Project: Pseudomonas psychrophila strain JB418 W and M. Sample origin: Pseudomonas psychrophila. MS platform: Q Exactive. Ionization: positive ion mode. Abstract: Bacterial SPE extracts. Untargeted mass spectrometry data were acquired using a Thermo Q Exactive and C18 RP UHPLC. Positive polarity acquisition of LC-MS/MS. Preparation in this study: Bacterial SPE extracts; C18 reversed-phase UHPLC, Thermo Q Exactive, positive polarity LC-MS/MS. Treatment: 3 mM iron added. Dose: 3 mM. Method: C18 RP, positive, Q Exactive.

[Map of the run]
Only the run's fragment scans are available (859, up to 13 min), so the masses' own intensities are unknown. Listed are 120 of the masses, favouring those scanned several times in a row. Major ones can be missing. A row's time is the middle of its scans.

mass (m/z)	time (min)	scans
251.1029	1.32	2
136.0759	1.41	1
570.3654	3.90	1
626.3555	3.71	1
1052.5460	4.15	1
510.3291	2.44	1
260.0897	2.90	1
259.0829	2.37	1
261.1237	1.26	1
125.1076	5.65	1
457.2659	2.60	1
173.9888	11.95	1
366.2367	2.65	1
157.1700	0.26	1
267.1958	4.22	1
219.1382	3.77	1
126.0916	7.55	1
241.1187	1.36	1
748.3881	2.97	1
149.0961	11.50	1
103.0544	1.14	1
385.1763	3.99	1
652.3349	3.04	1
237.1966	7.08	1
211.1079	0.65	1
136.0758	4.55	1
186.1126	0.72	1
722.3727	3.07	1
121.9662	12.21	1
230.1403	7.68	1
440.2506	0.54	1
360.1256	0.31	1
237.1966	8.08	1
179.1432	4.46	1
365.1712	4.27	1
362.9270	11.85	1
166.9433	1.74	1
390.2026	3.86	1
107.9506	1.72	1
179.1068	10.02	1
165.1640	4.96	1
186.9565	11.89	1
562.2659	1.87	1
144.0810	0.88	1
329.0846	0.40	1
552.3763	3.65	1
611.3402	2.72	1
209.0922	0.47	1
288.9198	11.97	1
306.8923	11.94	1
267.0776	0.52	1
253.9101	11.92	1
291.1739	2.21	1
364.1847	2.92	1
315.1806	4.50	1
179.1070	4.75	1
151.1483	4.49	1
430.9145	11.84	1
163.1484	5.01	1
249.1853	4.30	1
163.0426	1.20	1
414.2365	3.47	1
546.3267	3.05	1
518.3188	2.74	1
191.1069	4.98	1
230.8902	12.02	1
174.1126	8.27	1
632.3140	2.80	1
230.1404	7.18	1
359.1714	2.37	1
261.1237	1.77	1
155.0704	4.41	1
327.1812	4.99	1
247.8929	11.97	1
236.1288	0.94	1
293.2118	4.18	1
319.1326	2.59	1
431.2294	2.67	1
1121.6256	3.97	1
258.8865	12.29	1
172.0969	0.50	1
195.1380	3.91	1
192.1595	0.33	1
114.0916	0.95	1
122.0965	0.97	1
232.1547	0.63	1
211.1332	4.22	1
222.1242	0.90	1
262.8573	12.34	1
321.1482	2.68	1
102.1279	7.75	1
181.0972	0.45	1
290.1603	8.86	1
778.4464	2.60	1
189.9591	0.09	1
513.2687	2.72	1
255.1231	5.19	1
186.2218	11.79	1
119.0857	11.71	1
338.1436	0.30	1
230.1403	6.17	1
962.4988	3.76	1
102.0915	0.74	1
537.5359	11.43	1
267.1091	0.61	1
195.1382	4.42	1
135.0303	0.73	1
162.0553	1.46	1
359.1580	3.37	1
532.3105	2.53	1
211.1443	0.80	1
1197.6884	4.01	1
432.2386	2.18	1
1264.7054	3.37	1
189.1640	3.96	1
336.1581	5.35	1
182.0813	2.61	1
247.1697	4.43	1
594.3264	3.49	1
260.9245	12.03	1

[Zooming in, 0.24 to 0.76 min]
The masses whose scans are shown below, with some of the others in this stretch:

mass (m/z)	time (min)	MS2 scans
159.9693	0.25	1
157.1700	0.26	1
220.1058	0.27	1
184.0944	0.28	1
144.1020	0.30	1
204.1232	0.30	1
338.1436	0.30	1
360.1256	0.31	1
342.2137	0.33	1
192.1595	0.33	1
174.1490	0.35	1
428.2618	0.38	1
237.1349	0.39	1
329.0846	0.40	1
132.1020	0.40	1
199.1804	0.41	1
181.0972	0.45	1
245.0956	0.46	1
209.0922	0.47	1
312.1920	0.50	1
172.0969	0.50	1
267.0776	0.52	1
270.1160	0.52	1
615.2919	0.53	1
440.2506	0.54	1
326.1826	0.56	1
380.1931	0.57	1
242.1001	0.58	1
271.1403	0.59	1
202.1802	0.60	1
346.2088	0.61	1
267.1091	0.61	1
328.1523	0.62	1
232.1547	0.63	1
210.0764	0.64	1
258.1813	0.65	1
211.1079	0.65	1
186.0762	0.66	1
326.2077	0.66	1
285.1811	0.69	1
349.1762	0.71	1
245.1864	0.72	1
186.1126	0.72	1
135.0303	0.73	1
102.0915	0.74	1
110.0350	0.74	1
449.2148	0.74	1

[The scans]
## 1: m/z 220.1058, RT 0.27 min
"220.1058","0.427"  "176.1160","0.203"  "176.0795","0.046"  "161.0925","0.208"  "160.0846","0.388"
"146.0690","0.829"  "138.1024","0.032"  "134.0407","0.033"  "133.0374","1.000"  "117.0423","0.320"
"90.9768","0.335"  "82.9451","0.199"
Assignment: Ion C9H15N3NaO2+, likely [M+Na]+ of C9H15N3O2; structure open. Class: Carboxylic acids and derivatives.
Candidates for C9H15N3O2 [M+Na]+, with the chance of each:
- Hercynine, C[N+](C)(C)C(Cc1cnc[nH]1)C(=O)[O-] 35%
- 2-[ethyl(methyl)amino]-3-(1H-imidazol-5-yl)propanoic acid, CCN(C)C(Cc1cnc[nH]1)C(=O)O 10%
- other 55%
Peak formulas, by exact mass:
- 117.0423 C5H6N2Na+ loss of C4H9NO2
- 133.0374 C5H6N2NaO+ loss of C4H9NO
- 146.0690 C6H9N3Na+ loss of C3H6O2
- 160.0846 C7H11N3Na+ loss of C2H4O2
- 176.0795 C7H11N3NaO+ loss of C2H4O
- 176.1160 C8H15N3Na+ loss of CO2
- 220.1058 C9H15N3NaO2+ (precursor)

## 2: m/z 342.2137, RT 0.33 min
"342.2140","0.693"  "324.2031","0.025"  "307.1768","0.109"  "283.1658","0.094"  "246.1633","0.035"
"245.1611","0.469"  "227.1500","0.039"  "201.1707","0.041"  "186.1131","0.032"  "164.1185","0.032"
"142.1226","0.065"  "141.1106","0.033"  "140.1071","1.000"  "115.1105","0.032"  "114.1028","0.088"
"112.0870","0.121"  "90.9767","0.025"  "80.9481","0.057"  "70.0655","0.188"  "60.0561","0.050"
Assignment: Ion C15H28N5O4+, likely [M+H]+ of C15H27N5O4; structure open. Class: Carboxylic acids and derivatives.
Peak formulas, by exact mass:
- 70.0655 C4H8N+
- 112.0870 C5H10N3+
- 114.1028 C5H12N3+
- 140.1071 C8H14NO+
- 142.1226 C8H16NO+
- 201.1707 C9H21N4O+ loss of C6H7NO3
- 245.1611 C10H21N4O3+ loss of C5H7NO
- 283.1658 C14H23N2O4+ loss of CH5N3
- 307.1768 C15H23N4O3+ loss of H2O + NH3
- 342.2140 C15H28N5O4+ (precursor)

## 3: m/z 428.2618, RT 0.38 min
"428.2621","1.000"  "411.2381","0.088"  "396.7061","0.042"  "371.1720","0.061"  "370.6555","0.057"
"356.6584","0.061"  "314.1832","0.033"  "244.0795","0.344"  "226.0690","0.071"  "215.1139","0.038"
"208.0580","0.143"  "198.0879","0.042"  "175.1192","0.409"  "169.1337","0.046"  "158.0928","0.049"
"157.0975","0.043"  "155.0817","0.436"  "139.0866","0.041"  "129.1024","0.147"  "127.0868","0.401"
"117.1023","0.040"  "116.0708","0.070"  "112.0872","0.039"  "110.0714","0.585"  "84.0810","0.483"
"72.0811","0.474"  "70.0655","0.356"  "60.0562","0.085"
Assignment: Tentative composition C18H34N7O5+.
Candidates for C18H33N7O5 [M+H]+, with the chance of each:
- CC(C)C(NC(=O)C(CCCN=C(N)N)NC(=O)C1CCCN1C(=O)CN)C(=O)O 8%
- CC(C)C(NC(=O)C1CCCN1C(=O)CN)C(=O)NC(CCCNC(=N)N)C(=O)O (in silico) 5%
- other 87%
Peak formulas, by exact mass:
- 70.0655 C4H8N+
- 72.0811 C4H10N+
- 84.0810 C5H10N+
- 110.0714 C5H8N3+
- 112.0872 C5H10N3+
- 116.0708 C5H10NO2+
- 117.1023 C5H13N2O+
- 127.0868 C6H11N2O+
- 129.1024 C6H13N2O+
- 139.0866 C7H11N2O+
- 155.0817 C7H11N2O2+
- 157.0975 C7H13N2O2+
- 158.0928 C6H12N3O2+
- 169.1337 C9H17N2O+
- 175.1192 C6H15N4O2+
- 198.0879 C8H12N3O3+
- 215.1139 C8H15N4O3+
- 314.1832 C13H24N5O4+ loss of C5H10N2O
- 428.2621 C18H34N7O5+ (precursor)

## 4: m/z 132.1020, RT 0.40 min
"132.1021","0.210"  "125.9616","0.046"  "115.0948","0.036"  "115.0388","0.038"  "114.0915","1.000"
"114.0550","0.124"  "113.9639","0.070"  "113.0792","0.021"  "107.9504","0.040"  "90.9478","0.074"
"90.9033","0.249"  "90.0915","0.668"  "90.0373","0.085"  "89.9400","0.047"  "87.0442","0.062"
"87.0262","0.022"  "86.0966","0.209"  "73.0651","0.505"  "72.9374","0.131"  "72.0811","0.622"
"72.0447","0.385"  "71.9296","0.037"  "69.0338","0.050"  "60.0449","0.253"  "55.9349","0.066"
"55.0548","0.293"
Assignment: Ion C6H14NO2+, likely [M+H]+ of C6H13NO2; structure open. Class: Carboxylic acids and derivatives.
Candidates for C6H13NO2 [M+H]+, with the chance of each:
- N-(4-hydroxybutyl)acetamide, CC(=O)NCCCCO 48%
- other 52%
Peak formulas, by exact mass:
- 55.0548 C4H7+ loss of C2H7NO2
- 60.0449 C2H6NO+ loss of C4H8O
- 69.0338 C4H5O+
- 72.0447 C3H6NO+ loss of C3H8O
- 72.0811 C4H10N+ loss of C2H4O2
- 73.0651 C4H9O+ loss of C2H5NO
- 86.0966 C5H12N+ loss of CH2O2
- 87.0442 C4H7O2+ loss of C2H7N
- 90.0915 C4H12NO+ loss of C2H2O
- 114.0915 C6H12NO+ loss of H2O
- 132.1021 C6H14NO2+ (precursor)

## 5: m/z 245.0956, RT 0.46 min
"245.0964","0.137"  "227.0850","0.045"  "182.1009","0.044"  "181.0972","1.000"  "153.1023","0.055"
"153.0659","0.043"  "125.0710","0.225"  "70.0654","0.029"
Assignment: Ion C10H17N2O3S+, likely [M+H]+ of C10H16N2O3S; structure open. Class: Carboxylic acids and derivatives.
Candidates for C10H16N2O3S [M+H]+, with the chance of each:
- Cyclo(L-Pro-OMet), C[S+]([O-])CCC1NC(=O)C2CCCN2C1=O 56%
- other 44%
Peak formulas, by exact mass:
- 125.0710 C6H9N2O+ loss of C4H8O2S
- 153.0659 C7H9N2O2+ loss of C3H8OS
- 153.1023 C8H13N2O+ loss of C2H4O2S
- 181.0972 C9H13N2O2+ loss of CH4OS
- 227.0850 C10H15N2O2S+ loss of H2O
- 245.0964 C10H17N2O3S+ (precursor)

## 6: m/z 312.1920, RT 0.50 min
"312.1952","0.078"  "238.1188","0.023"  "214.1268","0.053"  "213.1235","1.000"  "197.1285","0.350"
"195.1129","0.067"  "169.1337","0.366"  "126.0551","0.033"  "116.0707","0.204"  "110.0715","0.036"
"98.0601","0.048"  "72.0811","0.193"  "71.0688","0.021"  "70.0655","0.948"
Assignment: Putatively Val-pro-pro (C15H25N3O4, [M+H]+): CC(C)C(N)C(=O)N1CCCC1C(=O)N1CCCC1C(=O)O. (Organic Polymers > Polypeptides).
Peak formulas, by exact mass:
- 70.0655 C4H8N+ pyrrolinium (proline/pyrrolidine immonium)
- 72.0811 C4H10N+ valine immonium
- 116.0707 C5H10NO2+ loss of C10H16N2O2
- 169.1337 C9H17N2O+ loss of C6H9NO3
- 197.1285 C10H17N2O2+ loss of C5H9NO2
- 213.1235 C10H17N2O3+ loss of C5H9NO
- 312.1952 C15H26N3O4+ (precursor)

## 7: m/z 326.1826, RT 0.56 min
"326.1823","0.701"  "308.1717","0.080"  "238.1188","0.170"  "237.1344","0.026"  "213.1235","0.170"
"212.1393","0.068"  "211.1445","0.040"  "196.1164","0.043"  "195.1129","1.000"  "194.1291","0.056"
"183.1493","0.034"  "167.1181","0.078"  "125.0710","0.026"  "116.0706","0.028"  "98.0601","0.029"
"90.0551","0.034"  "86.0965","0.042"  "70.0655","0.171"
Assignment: Tentative composition C14H24N5O4+.
Peak formulas, by exact mass:
- 70.0655 C4H8N+
- 86.0965 C5H12N+
- 167.1181 C9H15N2O+ loss of C5H9N3O3
- 194.1291 C10H16N3O+ loss of C4H8N2O3
- 195.1129 C10H15N2O2+ loss of C4H9N3O2
- 212.1393 C10H18N3O2+ loss of C4H6N2O2
- 213.1235 C10H17N2O3+ loss of C4H7N3O
- 238.1188 C11H16N3O3+ loss of C3H8N2O
- 308.1717 C14H22N5O3+ loss of H2O
- 326.1823 C14H24N5O4+ (precursor)

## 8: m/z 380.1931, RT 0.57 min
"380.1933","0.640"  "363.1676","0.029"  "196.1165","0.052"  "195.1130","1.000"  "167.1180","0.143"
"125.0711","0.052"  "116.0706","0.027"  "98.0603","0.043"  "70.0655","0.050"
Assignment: Ranked ion formulas (unconfirmed): C17H26N5O5+ 0.81. If right, neutral C17H25N5O5, [M+H]+. Under C17H26N5O5+: peaks explained: 195.1130 C10H15N2O2+, 167.1180 C9H15N2O+, 125.0711 C6H9N2O+, 98.0603 C5H8NO+, 70.0655 C4H8N+.

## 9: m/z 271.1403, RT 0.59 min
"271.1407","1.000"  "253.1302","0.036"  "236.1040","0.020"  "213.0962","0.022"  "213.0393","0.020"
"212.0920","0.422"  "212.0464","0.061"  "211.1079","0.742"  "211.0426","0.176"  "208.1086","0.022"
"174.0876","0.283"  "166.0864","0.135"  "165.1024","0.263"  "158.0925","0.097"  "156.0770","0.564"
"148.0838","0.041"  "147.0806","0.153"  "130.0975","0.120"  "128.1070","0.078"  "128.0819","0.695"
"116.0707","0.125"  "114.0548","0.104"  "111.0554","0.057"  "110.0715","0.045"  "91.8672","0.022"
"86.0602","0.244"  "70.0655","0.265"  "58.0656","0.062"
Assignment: Ion C11H19N4O4+, likely [M+H]+ of C11H18N4O4; structure open. Class: Carboxylic acids and derivatives.
Candidates for C11H18N4O4 [M+H]+, with the chance of each:
- N=C(N)NCCCC(=O)C(=O)N1CCCC1C(=O)O (in silico) 19%
- other 81%
Peak formulas, by exact mass:
- 58.0656 C3H8N+
- 70.0655 C4H8N+
- 86.0602 C4H8NO+ loss of C7H11N3O3
- 110.0715 C5H8N3+ loss of C6H11NO4
- 111.0554 C5H7N2O+ loss of C6H12N2O3
- 114.0548 C5H8NO2+ loss of C6H11N3O2
- 116.0707 C5H10NO2+ loss of C6H9N3O2
- 128.0819 C5H10N3O+ loss of C6H9NO3
- 128.1070 C7H14NO+ loss of C4H5N3O3
- 130.0975 C5H12N3O+ loss of C6H7NO3
- 156.0770 C6H10N3O2+ loss of C5H9NO2
- 158.0925 C6H12N3O2+ loss of C5H7NO2
- 165.1024 C9H13N2O+ loss of C2H6N2O3
- 166.0864 C9H12NO2+ loss of C2H7N3O2
- 174.0876 C6H12N3O3+ loss of C5H7NO
- 211.1079 C10H15N2O3+ loss of CH4N2O
- 212.0920 C10H14NO4+ loss of CH5N3
- 253.1302 C11H17N4O3+ loss of H2O
- 271.1407 C11H19N4O4+ (precursor)

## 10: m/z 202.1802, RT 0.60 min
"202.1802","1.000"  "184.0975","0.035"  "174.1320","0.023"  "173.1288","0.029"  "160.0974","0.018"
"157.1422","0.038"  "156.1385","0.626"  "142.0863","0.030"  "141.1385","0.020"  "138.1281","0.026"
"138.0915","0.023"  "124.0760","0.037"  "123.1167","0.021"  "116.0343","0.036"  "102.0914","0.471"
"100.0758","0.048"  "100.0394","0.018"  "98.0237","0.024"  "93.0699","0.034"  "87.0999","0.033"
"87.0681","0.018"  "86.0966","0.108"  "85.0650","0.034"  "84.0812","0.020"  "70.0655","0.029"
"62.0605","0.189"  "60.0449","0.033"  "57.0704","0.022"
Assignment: Ion C11H24NO2+, likely [M+H]+ of C11H23NO2; structure open.
Candidates for C11H23NO2 [M+H]+, with the chance of each:
- 4-Hydroxy-1-(2-hydroxyethyl)-2,2,6,6-tetramethylpiperidine, CC1(C)CC(O)CC(C)(C)N1CCO 12%
- other 88%
Peak formulas, by exact mass:
- 60.0449 C2H6NO+ loss of C9H18O
- 62.0605 C2H8NO+ loss of C9H16O
- 70.0655 C4H8N+ loss of C7H16O2
- 85.0650 C5H9O+ loss of C6H15NO
- 86.0966 C5H12N+ loss of C6H12O2
- 93.0699 C7H9+
- 100.0758 C5H10NO+ loss of C6H14O
- 102.0914 C5H12NO+ loss of C6H12O
- 138.1281 C9H16N+
- 156.1385 C9H18NO+ loss of C2H6O
- 202.1802 C11H24NO2+ (precursor)

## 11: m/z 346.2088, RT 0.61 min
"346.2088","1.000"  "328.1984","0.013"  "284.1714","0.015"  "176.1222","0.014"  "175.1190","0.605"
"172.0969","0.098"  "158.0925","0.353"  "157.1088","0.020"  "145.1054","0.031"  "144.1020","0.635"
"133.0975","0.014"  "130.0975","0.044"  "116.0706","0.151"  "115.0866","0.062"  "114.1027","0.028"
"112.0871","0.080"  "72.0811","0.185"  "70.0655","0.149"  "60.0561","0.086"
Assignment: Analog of isoleucylarginine (CCC(C)C(N)C(=O)NC(CCCN=C(N)N)C(=O)O); mass difference +58.0055, +C2H2O2. Formula C14H27N5O5, [M+H]+. The formula is firmer than the structure.
Peak formulas, by exact mass:
- 70.0655 C4H8N+
- 72.0811 C4H10N+
- 112.0871 C5H10N3+
- 114.1027 C5H12N3+
- 115.0866 C5H11N2O+
- 116.0706 C5H10NO2+
- 130.0975 C5H12N3O+
- 133.0975 C5H13N2O2+
- 144.1020 C7H14NO2+
- 157.1088 C6H13N4O+ loss of C8H15NO4
- 158.0925 C6H12N3O2+ loss of C8H16N2O3
- 175.1190 C6H15N4O2+ loss of C8H13NO3
- 328.1984 C14H26N5O4+ loss of H2O
- 346.2088 C14H28N5O5+ (precursor)

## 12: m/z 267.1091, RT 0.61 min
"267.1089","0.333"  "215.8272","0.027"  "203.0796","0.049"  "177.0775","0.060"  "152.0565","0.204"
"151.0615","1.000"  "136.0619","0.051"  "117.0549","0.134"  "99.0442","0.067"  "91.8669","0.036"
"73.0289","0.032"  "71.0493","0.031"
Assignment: Ion C11H15N4O4+, likely [M+H]+ of C11H14N4O4; structure open.
Candidates for C11H14N4O4 [M+H]+, with the chance of each:
- Nc1nc2c(ccn2C2CC(O)C(CO)O2)c(=O)[nH]1 23%
- other 77%
Peak formulas, by exact mass:
- 99.0442 C5H7O2+ loss of C6H8N4O2
- 117.0549 C5H9O3+ loss of C6H6N4O
- 151.0615 C6H7N4O+ loss of C5H8O3
- 177.0775 C8H9N4O+ loss of C3H6O3
- 267.1089 C11H15N4O4+ (precursor)

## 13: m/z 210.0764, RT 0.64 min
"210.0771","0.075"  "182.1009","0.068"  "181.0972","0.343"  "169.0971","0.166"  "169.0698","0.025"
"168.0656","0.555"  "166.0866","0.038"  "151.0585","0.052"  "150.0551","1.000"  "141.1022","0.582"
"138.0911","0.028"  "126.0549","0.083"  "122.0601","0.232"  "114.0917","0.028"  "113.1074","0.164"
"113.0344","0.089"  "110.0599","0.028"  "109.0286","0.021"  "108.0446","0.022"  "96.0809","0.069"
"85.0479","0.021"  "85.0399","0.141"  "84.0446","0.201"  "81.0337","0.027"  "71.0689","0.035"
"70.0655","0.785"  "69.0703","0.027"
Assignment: Ion C10H12NO4+, likely [M+H]+ of C10H11NO4; structure open.
Peak formulas, by exact mass:
- 70.0655 C4H8N+ loss of C6H4O4
- 84.0446 C4H6NO+ loss of C6H6O3
- 96.0809 C6H10N+ loss of C4H2O4
- 122.0601 C7H8NO+ loss of C3H4O3
- 126.0549 C6H8NO2+ loss of C4H4O2
- 150.0551 C8H8NO2+ loss of C2H4O2
- 168.0656 C8H10NO3+ loss of C2H2O
- 210.0771 C10H12NO4+ (precursor)

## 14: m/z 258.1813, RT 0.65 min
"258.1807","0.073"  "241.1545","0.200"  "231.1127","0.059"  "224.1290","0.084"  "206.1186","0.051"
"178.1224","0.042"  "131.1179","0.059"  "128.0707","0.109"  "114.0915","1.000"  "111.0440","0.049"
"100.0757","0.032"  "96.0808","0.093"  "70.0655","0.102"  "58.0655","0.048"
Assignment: Ion C12H24N3O3+, likely [M+H]+ of C12H23N3O3; structure open. Class: Fatty Acyls.
Candidates for C12H23N3O3 [M+H]+, with the chance of each:
- NC(=O)CCCCCNC(=O)CCCCC(N)=O (in silico) 18%
- other 82%
Peak formulas, by exact mass:
- 58.0655 C3H8N+
- 70.0655 C4H8N+ loss of C8H16N2O3
- 96.0808 C6H10N+ loss of C6H14N2O3
- 111.0440 C6H7O2+ loss of C6H17N3O
- 114.0915 C6H12NO+ loss of C6H12N2O2
- 128.0707 C6H10NO2+ loss of C6H14N2O
- 131.1179 C6H15N2O+ loss of C6H9NO2
- 178.1224 C11H16NO+
- 241.1545 C12H21N2O3+ loss of NH3
- 258.1807 C12H24N3O3+ (precursor)

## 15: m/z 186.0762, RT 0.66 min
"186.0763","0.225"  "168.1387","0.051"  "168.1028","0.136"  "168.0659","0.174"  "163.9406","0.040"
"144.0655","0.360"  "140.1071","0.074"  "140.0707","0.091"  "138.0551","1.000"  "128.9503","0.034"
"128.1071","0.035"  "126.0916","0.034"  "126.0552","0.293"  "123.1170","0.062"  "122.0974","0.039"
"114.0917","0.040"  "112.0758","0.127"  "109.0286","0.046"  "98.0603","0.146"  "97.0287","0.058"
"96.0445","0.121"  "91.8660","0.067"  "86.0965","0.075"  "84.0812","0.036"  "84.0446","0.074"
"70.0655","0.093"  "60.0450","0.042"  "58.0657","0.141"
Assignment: The ion is C8H12NO4+. Class: Organooxygen compounds.
Peak formulas, by exact mass:
- 58.0657 C3H8N+ loss of C5H4O4
- 60.0450 C2H6NO+ loss of C6H6O3
- 70.0655 C4H8N+ loss of C4H4O4
- 84.0446 C4H6NO+ loss of C4H6O3
- 86.0965 C5H12N+ loss of C3O4
- 96.0445 C5H6NO+ loss of C3H6O3
- 97.0287 C5H5O2+ loss of C3H7NO2
- 98.0603 C5H8NO+ loss of C3H4O3
- 109.0286 C6H5O2+ loss of C2H7NO2
- 112.0758 C6H10NO+ loss of C2H2O3
- 126.0552 C6H8NO2+ loss of C2H4O2
- 138.0551 C7H8NO2+ loss of CH4O2
- 140.0707 C7H10NO2+ loss of CH2O2
- 144.0655 C6H10NO3+ loss of C2H2O
- 168.0659 C8H10NO3+ loss of H2O
- 186.0763 C8H12NO4+ (precursor)

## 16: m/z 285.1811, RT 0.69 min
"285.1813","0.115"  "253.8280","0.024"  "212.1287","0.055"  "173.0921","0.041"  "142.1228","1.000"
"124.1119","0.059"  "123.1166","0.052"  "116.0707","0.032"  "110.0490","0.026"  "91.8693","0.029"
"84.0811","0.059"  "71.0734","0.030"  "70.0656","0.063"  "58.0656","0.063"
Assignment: Ion C14H25N2O4+, likely [M+H]+ of C14H24N2O4; structure open. Class: Carboxylic acids and derivatives.
Peak formulas, by exact mass:
- 58.0656 C3H8N+
- 70.0656 C4H8N+
- 84.0811 C5H10N+
- 123.1166 C9H15+ loss of C5H10N2O4
- 124.1119 C8H14N+ loss of C6H11NO4
- 142.1228 C8H16NO+ loss of C6H9NO3
- 173.0921 C7H13N2O3+ loss of C7H12O
- 212.1287 C11H18NO3+ loss of C3H7NO
- 285.1813 C14H25N2O4+ (precursor)

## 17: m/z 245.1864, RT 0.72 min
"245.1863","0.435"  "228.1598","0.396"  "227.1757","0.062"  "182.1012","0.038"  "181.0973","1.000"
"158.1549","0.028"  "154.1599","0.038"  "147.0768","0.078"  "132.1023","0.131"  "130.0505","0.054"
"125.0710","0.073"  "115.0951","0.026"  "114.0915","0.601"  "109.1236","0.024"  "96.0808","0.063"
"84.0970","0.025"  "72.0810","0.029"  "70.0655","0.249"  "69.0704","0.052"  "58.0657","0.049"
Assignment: Ion C12H25N2O3+, likely [M+H]+ of C12H24N2O3; structure open. Class: Carboxylic acids and derivatives.
Candidates for C12H24N2O3 [M+H]+, with the chance of each:
- 2-(6-aminohexanoylamino)-4-methylpentanoic acid, CC(C)CC(NC(=O)CCCCCN)C(=O)O 9%
- 2-[(5-amino-4-methylpentanoyl)amino]-4-methylpentanoic acid, CC(C)CC(NC(=O)CCC(C)CN)C(=O)O 4%
- other 87%
Peak formulas, by exact mass:
- 58.0657 C3H8N+ loss of C9H17NO3
- 69.0704 C5H9+ loss of C7H16N2O3
- 70.0655 C4H8N+ loss of C8H17NO3
- 96.0808 C6H10N+ loss of C6H15NO3
- 114.0915 C6H12NO+ loss of C6H13NO2
- 125.0710 C6H9N2O+
- 130.0505 C5H8NO3+ loss of C7H17N
- 132.1023 C6H14NO2+ loss of C6H11NO
- 147.0768 C5H11N2O3+ loss of C7H14
- 227.1757 C12H23N2O2+ loss of H2O
- 228.1598 C12H22NO3+ loss of NH3
- 245.1863 C12H25N2O3+ (precursor)

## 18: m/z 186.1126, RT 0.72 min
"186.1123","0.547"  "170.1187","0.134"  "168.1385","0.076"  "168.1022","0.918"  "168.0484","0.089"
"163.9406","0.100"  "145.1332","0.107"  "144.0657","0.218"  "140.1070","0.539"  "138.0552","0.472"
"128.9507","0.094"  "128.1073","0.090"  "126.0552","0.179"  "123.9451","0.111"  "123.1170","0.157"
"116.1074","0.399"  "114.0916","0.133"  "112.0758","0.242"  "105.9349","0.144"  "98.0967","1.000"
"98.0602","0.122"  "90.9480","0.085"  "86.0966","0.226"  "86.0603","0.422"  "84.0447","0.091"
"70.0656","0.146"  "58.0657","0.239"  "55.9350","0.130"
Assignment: The ion is C9H16NO3+.
Peak formulas, by exact mass:
- 58.0657 C3H8N+ loss of C6H8O3
- 70.0656 C4H8N+ loss of C5H8O3
- 84.0447 C4H6NO+ loss of C5H10O2
- 86.0603 C4H8NO+ loss of C5H8O2
- 86.0966 C5H12N+ loss of C4H4O3
- 98.0602 C5H8NO+ loss of C4H8O2
- 98.0967 C6H12N+ loss of C3H4O3
- 112.0758 C6H10NO+ loss of C3H6O2
- 114.0916 C6H12NO+ loss of C3H4O2
- 116.1074 C6H14NO+ loss of C3H2O2
- 126.0552 C6H8NO2+ loss of C3H8O
- 128.1073 C7H14NO+ loss of C2H2O2
- 138.0552 C7H8NO2+
- 140.1070 C8H14NO+ loss of CH2O2
- 144.0657 C6H10NO3+ loss of C3H6
- 168.1022 C9H14NO2+ loss of H2O
- 186.1123 C9H16NO3+ (precursor)

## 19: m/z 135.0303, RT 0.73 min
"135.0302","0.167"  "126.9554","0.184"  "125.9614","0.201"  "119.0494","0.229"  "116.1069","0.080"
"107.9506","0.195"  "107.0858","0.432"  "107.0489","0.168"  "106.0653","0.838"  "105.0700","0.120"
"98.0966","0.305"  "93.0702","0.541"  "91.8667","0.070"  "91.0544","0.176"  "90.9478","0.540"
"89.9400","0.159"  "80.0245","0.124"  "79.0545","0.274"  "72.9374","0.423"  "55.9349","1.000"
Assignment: Tentative composition C5H3N4O+. Another ion of the same compound would help confirm this. Some main peaks are unassigned, so the spectrum may be mixed.

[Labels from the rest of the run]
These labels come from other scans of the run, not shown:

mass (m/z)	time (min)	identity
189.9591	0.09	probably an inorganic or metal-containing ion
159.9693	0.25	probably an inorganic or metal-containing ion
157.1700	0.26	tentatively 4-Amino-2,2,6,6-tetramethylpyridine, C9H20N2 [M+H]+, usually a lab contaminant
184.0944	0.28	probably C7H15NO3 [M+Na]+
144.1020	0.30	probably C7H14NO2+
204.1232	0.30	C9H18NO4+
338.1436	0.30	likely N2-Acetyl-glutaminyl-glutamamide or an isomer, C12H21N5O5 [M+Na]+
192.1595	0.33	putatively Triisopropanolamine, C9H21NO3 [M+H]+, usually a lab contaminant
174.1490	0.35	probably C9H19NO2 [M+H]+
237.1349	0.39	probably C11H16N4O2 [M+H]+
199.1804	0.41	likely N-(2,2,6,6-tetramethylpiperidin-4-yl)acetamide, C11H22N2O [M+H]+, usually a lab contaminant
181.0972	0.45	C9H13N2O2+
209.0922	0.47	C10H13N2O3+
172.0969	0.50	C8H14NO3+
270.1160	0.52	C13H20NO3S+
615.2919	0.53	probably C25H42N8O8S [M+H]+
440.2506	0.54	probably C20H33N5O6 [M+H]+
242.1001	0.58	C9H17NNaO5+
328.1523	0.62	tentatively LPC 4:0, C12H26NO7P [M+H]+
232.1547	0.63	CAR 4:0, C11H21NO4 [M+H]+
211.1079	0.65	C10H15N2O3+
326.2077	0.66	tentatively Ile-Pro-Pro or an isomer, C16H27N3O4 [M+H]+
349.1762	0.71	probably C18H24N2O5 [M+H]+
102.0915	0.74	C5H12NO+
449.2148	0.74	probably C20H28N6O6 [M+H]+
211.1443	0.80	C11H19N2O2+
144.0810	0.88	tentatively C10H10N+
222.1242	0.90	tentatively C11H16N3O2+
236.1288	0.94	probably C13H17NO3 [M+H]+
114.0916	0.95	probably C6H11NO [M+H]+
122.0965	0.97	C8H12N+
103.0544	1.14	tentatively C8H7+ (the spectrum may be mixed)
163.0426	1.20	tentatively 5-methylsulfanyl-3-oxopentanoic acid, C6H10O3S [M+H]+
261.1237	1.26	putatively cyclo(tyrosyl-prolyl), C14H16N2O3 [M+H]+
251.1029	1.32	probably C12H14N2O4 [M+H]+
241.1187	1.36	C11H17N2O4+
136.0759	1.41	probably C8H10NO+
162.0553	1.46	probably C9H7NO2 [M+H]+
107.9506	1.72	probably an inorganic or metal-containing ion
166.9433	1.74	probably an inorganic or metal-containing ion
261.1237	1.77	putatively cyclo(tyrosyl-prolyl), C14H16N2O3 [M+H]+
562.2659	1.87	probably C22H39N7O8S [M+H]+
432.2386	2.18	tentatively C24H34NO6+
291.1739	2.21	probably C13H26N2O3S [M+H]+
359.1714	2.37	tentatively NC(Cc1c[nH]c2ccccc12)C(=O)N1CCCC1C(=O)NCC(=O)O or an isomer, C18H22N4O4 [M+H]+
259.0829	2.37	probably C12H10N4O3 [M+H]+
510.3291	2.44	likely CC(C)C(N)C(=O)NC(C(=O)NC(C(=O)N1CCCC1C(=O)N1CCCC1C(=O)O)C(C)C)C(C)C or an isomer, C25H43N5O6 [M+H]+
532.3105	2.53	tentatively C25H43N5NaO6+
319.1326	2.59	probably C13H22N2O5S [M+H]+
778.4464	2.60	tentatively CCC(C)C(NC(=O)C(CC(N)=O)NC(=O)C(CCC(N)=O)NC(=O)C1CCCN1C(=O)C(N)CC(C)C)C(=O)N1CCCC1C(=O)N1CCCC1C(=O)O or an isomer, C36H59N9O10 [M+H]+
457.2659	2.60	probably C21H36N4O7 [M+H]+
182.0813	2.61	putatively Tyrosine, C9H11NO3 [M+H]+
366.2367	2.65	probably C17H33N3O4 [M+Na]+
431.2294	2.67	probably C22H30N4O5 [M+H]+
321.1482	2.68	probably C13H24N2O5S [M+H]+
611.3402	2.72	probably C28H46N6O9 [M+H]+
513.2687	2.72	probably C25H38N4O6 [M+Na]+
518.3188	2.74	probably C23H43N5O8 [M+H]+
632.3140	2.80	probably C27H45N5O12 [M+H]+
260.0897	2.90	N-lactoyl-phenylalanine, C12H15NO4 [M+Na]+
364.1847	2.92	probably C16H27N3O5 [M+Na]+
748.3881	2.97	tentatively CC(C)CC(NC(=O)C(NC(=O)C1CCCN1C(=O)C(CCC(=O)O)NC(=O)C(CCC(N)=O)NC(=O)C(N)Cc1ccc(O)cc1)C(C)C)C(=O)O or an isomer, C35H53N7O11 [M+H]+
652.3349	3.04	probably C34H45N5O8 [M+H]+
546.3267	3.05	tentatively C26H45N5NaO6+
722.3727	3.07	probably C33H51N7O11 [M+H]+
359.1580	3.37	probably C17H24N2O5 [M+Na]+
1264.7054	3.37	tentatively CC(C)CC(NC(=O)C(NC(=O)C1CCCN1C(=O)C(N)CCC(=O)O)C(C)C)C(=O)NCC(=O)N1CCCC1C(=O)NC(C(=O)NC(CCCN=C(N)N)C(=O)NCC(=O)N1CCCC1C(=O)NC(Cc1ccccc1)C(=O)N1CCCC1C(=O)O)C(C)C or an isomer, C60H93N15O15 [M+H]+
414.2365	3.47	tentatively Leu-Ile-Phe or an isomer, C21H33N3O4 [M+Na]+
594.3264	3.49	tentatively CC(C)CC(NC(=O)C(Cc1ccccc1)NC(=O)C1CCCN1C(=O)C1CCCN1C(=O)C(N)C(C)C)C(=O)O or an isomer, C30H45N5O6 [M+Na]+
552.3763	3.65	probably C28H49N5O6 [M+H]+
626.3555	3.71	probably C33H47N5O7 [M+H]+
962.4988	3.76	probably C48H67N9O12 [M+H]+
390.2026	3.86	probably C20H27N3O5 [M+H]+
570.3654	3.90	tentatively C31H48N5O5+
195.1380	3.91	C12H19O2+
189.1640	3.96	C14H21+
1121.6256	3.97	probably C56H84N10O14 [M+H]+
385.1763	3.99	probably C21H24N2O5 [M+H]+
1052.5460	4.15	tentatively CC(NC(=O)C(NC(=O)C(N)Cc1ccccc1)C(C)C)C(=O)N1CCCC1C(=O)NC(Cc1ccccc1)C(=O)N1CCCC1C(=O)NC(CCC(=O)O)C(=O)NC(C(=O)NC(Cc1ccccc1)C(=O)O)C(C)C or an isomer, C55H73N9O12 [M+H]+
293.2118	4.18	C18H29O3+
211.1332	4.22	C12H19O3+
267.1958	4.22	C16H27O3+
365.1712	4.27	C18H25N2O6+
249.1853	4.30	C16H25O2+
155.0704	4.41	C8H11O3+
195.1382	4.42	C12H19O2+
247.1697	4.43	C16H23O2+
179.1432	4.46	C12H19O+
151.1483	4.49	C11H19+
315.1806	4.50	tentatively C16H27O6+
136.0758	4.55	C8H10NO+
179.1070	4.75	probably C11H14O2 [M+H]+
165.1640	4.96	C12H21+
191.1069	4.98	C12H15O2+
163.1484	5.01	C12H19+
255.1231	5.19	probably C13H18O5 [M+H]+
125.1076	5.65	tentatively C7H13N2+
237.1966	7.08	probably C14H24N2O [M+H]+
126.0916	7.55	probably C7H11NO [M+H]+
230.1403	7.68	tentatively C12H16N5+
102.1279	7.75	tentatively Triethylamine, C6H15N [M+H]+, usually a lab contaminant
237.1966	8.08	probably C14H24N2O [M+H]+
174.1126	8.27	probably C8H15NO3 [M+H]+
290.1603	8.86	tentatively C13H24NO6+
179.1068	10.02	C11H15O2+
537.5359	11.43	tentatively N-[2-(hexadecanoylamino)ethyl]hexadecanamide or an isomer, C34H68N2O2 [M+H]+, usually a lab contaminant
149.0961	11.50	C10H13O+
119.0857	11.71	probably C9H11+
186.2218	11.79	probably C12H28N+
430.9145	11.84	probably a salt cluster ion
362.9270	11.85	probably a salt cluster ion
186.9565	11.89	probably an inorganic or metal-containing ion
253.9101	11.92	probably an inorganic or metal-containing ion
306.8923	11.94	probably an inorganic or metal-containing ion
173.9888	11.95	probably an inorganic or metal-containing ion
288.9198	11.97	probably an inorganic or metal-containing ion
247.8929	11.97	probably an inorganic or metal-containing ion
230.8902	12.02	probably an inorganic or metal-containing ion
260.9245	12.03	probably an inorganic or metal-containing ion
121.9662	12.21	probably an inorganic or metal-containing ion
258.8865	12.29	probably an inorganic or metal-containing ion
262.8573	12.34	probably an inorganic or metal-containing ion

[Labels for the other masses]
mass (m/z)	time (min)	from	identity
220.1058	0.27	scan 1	probably C9H15N3O2 [M+Na]+
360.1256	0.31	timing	probably [M+2Na-H]+ of the molecule that gives 338.1436 (likely N2-Acetyl-glutaminyl-glutamamide or an isomer)
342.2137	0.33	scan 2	probably C15H27N5O4 [M+H]+
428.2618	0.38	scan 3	tentatively C18H34N7O5+
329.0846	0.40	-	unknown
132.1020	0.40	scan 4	probably C6H13NO2 [M+H]+
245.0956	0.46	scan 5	probably C10H16N2O3S [M+H]+
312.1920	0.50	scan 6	putatively Val-pro-pro, C15H25N3O4 [M+H]+
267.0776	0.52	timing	probably [M+Na]+ of the molecule that gives 245.0956 (C10H16N2O3S)
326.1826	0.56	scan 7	tentatively C14H24N5O4+
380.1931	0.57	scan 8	unknown
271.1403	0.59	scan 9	probably C11H18N4O4 [M+H]+
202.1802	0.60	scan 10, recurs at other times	probably C11H23NO2 [M+H]+ (perhaps background, or a peak's tail)
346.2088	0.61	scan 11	probably C14H27N5O5 [M+H]+
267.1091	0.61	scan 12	probably C11H14N4O4 [M+H]+
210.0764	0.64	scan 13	probably C10H11NO4 [M+H]+
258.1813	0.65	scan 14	probably C12H23N3O3 [M+H]+
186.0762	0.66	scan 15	C8H12NO4+
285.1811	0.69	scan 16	probably C14H24N2O4 [M+H]+
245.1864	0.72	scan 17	probably C12H24N2O3 [M+H]+
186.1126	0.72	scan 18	C9H16NO3+
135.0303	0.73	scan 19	tentatively C5H3N4O+ (the spectrum may be mixed)
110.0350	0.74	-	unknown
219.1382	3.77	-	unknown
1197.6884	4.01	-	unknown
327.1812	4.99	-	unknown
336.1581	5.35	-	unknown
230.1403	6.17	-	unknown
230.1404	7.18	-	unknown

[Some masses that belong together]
- At 0.30 min, 2 masses probably come from one molecule, likely N2-Acetyl-glutaminyl-glutamamide or an isomer (C12H21N5O5): 338.1436 [M+Na]+ and 360.1256 [M+2Na-H]+.
- At 0.46 min, 2 masses probably come from one molecule, C10H16N2O3S: 245.0956 [M+H]+ and 267.0776 [M+Na]+.